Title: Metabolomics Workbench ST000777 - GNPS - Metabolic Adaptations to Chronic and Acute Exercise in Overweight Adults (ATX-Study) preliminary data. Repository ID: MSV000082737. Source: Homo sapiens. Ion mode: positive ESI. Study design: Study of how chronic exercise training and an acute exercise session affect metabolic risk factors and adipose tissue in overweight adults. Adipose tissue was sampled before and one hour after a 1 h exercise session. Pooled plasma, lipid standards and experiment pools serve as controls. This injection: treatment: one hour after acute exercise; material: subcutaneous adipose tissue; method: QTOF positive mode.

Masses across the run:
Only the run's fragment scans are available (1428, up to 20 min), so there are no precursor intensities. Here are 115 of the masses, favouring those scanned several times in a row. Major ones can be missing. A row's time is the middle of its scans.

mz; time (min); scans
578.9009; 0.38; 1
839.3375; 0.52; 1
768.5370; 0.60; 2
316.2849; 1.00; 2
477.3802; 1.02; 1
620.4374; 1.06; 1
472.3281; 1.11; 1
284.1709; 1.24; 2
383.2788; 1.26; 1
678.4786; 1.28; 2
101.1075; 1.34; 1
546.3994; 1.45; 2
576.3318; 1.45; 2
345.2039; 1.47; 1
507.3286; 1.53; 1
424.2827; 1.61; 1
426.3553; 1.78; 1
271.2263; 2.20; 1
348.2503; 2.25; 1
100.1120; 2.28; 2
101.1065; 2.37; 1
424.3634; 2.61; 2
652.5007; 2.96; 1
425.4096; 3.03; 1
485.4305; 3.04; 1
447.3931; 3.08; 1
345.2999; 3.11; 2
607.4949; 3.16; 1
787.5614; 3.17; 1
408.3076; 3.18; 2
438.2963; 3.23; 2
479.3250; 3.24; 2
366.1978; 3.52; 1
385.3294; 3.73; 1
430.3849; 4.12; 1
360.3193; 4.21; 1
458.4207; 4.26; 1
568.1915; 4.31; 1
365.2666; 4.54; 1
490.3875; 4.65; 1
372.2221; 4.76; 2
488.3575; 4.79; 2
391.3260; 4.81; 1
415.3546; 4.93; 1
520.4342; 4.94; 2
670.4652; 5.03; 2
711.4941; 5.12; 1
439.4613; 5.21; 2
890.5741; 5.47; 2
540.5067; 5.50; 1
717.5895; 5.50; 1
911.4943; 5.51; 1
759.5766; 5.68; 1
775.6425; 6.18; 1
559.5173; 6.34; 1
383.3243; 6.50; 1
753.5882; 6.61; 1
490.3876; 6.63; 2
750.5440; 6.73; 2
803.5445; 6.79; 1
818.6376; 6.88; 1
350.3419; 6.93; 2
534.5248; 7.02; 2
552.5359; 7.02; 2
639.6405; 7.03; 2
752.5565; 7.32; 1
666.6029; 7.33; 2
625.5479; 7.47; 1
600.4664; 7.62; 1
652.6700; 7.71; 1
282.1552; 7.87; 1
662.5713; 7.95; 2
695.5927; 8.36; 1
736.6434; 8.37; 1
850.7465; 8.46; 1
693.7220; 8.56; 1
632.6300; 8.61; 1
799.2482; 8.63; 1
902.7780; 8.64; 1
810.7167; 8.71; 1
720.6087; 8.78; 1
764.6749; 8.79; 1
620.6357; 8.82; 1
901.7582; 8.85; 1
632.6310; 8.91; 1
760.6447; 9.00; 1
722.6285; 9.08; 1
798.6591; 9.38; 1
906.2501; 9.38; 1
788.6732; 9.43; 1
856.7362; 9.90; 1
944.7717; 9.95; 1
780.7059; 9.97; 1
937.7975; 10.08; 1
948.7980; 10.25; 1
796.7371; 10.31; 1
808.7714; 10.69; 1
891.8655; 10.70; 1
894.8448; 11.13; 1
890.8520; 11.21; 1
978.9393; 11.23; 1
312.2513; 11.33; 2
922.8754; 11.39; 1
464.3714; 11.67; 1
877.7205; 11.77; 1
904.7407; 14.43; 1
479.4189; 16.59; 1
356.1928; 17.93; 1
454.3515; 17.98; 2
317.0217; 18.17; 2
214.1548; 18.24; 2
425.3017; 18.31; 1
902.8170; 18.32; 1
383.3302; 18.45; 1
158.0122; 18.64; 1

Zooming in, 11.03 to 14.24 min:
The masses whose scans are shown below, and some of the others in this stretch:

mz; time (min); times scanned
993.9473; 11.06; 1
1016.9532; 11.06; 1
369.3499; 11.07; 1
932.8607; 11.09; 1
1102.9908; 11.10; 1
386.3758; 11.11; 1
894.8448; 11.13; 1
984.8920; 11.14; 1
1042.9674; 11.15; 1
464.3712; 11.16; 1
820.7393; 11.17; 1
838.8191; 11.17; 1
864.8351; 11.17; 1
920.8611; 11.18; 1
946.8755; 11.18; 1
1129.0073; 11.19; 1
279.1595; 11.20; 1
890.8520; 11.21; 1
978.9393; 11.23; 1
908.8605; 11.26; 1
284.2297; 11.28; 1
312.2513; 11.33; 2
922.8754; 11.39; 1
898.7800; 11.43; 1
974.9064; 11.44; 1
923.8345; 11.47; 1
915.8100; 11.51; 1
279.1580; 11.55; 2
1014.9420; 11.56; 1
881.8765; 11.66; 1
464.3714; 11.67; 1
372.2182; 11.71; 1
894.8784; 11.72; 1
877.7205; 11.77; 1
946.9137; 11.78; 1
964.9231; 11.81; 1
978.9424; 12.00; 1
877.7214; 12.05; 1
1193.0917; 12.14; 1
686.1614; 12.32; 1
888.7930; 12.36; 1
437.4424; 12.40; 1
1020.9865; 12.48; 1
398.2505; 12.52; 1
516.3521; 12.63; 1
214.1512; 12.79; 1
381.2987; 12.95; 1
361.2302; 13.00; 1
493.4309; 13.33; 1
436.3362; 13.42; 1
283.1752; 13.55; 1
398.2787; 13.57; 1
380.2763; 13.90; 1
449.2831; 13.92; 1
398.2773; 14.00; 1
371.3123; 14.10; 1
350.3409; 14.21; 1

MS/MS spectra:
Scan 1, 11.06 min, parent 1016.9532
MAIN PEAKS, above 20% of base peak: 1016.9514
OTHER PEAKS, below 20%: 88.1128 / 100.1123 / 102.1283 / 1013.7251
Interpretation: Fragments with one fitting formula: 102.1283 C6H16N+, 100.1123 C6H14N+, 88.1128 C5H14N+.

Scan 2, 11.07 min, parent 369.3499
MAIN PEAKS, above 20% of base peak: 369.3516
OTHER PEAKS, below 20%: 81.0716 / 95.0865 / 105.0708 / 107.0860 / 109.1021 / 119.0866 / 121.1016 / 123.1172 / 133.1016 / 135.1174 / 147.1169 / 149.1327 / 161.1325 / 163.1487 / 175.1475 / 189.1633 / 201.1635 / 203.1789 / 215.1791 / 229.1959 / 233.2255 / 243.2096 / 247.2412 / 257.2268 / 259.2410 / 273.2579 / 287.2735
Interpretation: Assigned product ions: 161.1325 C12H17+, 147.1169 C11H15+. The ion is C27H45+. Estimated probability 1.00. Likely class: Steroids and steroid derivatives.

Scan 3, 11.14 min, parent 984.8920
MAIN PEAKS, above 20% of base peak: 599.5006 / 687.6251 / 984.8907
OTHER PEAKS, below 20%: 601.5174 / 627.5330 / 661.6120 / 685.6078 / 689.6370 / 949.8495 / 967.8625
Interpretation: Fragments: 687.6251 C45H83O4+, 627.5330 C41H71O4+, 599.5006 C39H67O4+. The ion is C63H118NO6+. Estimated probability 1.00. Likely class: Glycerolipids.

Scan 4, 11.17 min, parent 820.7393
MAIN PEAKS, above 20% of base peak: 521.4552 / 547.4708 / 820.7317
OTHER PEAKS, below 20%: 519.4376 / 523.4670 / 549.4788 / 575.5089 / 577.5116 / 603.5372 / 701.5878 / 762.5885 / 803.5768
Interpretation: Assigned product ions: 603.5372 C39H71O4+, 547.4708 C35H63O4+, 521.4552 C33H61O4+. Formula only (level 4): ion C51H98NO6+; adduct uncertain.

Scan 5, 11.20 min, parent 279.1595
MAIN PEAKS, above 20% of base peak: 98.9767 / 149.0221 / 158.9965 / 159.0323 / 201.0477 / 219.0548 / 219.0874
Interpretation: Reads as calcium adduct ion (CaC10H27N2O4+). Estimated probability 0.73.

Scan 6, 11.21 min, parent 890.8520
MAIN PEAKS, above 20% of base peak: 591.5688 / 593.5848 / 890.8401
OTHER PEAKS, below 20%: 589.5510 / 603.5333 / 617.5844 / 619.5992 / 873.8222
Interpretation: Peaks explained: 593.5848 C39H77O3+, 591.5688 C39H75O3+. Best ion formula, uncertain: C57H112NO5+.

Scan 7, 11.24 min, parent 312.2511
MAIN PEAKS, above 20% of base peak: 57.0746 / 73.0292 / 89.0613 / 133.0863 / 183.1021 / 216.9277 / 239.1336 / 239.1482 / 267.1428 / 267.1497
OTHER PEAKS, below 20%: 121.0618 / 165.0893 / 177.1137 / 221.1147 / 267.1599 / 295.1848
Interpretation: The ion is C18H34NO3+.

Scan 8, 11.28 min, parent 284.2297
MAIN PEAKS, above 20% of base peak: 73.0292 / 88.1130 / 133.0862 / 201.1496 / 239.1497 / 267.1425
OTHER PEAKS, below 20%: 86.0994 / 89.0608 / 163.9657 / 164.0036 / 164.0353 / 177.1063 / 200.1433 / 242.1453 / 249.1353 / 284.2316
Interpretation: Fragments with one fitting formula: 73.0292 C3H5O2+.

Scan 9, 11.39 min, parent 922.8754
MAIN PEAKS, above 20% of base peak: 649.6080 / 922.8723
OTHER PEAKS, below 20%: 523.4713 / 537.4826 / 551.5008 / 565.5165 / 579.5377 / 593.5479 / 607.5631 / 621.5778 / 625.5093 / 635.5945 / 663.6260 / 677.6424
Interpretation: triacylglycerol; TG 55:0; C58H112O6; [M+NH4]+. Only the total of carbons and double bonds is known.

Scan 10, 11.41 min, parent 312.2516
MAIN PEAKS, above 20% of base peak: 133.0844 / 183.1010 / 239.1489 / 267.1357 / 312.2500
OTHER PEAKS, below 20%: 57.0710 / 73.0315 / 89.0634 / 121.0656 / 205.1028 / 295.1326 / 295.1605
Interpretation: Fragment formulas: 183.1010 C10H15O3+, 121.0656 C8H9O+. Tentatively NP-40, CC(C)(C)CC(C)(C)c1ccc(OCCOCCO)cc1 or a related isomer (C18H30O3, [M+NH4]+).

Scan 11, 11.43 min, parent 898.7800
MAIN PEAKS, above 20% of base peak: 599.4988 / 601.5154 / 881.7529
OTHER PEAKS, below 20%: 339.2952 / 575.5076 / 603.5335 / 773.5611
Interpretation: Losses from the precursor: NH3 to 881.7529. Best ion formula, uncertain: C57H102NO6+. What was isolated is the M+2 isotope of that ion.

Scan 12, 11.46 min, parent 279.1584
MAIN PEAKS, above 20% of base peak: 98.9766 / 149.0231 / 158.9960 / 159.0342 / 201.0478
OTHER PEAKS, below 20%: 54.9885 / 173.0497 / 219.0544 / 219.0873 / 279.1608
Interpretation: Reads as calcium adduct ion (CaC10H27N2O4+). Estimated probability 0.73.

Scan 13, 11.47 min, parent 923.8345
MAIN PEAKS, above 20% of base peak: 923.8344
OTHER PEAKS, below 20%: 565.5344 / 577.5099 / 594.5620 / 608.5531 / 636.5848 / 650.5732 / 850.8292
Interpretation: The ion is C59H112NaO5+. This ion alone may not settle the call.

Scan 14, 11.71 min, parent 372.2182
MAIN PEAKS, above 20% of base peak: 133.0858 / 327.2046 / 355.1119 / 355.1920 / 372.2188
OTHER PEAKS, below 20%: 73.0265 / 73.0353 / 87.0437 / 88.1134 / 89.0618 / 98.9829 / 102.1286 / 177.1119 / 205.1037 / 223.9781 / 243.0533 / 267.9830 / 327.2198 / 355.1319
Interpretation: Losses from the precursor: NH3 to 355.1920. Fragments with one fitting formula: 102.1286 C6H16N+, 87.0437 C4H7O2+.

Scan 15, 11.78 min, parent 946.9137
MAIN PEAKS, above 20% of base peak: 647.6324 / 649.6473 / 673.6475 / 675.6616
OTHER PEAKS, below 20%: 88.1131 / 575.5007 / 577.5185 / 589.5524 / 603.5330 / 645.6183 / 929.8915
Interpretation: Peaks explained: 673.6475 C45H85O3+, 649.6473 C43H85O3+, 647.6324 C43H83O3+. Best ion formula, uncertain: C61H120NO5+.

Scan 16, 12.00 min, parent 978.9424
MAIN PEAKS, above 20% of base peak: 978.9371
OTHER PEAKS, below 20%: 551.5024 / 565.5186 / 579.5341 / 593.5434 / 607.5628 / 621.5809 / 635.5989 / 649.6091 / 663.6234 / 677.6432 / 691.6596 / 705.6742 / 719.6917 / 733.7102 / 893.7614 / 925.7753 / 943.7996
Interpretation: Lipid: TG 59:0 (C62H120O6, [M+NH4]+).

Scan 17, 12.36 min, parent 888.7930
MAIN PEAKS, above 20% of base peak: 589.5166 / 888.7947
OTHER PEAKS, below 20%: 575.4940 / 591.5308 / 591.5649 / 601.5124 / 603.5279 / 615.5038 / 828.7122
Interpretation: Best ion formula, uncertain: C56H104NO6+. What was isolated is the M+2 isotope of that ion.

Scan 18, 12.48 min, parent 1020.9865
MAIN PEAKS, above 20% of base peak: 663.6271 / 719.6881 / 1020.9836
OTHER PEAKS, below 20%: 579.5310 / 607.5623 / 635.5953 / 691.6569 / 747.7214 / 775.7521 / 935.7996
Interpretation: Peaks explained: 719.6881 C47H91O4+, 691.6569 C45H87O4+, 663.6271 C43H83O4+, 635.5953 C41H79O4+. Lipid: TG 62:0 (C65H126O6, [M+NH4]+).

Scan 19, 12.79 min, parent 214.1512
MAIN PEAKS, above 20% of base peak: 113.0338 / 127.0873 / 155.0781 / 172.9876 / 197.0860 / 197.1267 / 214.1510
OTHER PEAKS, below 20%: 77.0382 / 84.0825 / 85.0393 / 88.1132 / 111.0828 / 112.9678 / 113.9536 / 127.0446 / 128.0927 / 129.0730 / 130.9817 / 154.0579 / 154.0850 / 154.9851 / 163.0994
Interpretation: Losses from the precursor: C3H9N to 155.0781.

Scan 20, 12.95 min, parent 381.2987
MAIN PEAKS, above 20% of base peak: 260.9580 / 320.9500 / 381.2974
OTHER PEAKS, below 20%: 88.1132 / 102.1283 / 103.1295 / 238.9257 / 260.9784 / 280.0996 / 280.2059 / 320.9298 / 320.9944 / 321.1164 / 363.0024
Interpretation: Fragments with one fitting formula: 102.1283 C6H16N+, 88.1132 C5H14N+.

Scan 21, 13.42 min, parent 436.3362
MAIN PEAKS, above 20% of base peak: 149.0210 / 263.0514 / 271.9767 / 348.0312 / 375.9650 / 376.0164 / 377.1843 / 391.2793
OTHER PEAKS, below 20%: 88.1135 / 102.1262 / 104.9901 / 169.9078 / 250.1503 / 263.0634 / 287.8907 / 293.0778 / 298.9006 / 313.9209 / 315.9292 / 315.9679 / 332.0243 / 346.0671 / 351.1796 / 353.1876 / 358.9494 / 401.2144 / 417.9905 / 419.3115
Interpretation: Losses from the precursor: NH3 to 419.3115, C2H7N to 391.2793.

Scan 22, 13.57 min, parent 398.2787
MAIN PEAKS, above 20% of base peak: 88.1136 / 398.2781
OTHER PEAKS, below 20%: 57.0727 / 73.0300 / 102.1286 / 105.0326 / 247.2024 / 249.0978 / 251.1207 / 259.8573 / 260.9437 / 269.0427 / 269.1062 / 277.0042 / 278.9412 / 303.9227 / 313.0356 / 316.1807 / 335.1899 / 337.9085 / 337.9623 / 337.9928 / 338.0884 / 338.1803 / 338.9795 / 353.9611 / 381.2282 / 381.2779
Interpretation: Best ion formula, uncertain: C24H36N3O2+.

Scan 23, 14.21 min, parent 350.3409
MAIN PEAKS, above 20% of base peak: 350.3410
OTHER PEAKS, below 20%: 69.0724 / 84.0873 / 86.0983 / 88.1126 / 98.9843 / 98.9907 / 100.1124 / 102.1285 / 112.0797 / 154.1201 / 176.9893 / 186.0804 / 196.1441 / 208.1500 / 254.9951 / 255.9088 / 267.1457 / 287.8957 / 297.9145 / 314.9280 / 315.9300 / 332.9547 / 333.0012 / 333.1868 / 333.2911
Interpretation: Best ion formula, uncertain: C23H44NO+. This spectrum alone may not be enough to confirm it.

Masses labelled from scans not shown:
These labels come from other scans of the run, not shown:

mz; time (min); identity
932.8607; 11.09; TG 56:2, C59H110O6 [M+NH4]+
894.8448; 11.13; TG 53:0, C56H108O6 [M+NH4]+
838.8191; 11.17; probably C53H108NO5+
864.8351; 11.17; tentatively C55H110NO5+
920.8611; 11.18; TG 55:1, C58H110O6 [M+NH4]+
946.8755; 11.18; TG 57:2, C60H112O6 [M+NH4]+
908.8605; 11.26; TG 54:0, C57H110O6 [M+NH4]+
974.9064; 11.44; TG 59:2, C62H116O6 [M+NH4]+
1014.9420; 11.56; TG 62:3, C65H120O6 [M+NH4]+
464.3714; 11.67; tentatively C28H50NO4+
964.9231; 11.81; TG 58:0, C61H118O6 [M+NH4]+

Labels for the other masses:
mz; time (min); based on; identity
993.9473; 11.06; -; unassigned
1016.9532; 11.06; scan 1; unassigned
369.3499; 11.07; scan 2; C27H45+
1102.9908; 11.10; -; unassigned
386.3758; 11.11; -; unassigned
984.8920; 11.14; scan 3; C63H118NO6+
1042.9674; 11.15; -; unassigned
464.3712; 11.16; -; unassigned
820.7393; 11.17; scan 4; C51H98NO6+
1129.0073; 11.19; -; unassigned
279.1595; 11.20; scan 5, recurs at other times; probably a calcium adduct ion (perhaps background, or a peak's tail)
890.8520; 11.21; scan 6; tentatively C57H112NO5+
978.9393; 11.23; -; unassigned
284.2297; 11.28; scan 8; unassigned
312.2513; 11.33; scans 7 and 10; tentatively NP-40 or an isomer, C18H30O3 [M+NH4]+, usually a lab contaminant
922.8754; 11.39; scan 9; TG 55:0, C58H112O6 [M+NH4]+
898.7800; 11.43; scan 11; perhaps an isotope peak of C57H102NO6+
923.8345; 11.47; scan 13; probably C59H112NaO5+
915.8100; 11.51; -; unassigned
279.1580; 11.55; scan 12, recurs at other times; probably a calcium adduct ion (perhaps background, or a peak's tail)
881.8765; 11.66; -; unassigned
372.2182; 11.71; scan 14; unassigned
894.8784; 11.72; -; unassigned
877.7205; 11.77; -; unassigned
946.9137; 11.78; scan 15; tentatively C61H120NO5+
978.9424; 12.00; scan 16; TG 59:0, C62H120O6 [M+NH4]+
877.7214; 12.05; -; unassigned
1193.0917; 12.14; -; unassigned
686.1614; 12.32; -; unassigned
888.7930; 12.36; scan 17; perhaps an isotope peak of C56H104NO6+
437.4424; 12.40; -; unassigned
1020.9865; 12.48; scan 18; TG 62:0, C65H126O6 [M+NH4]+
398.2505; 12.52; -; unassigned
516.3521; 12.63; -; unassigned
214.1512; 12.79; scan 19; unassigned
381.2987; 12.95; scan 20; unassigned
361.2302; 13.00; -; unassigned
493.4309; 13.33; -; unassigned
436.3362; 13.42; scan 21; unassigned
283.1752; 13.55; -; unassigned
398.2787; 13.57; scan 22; tentatively C24H36N3O2+
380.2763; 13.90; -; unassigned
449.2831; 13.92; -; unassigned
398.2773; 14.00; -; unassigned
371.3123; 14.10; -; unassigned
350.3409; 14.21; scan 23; tentatively C23H44NO+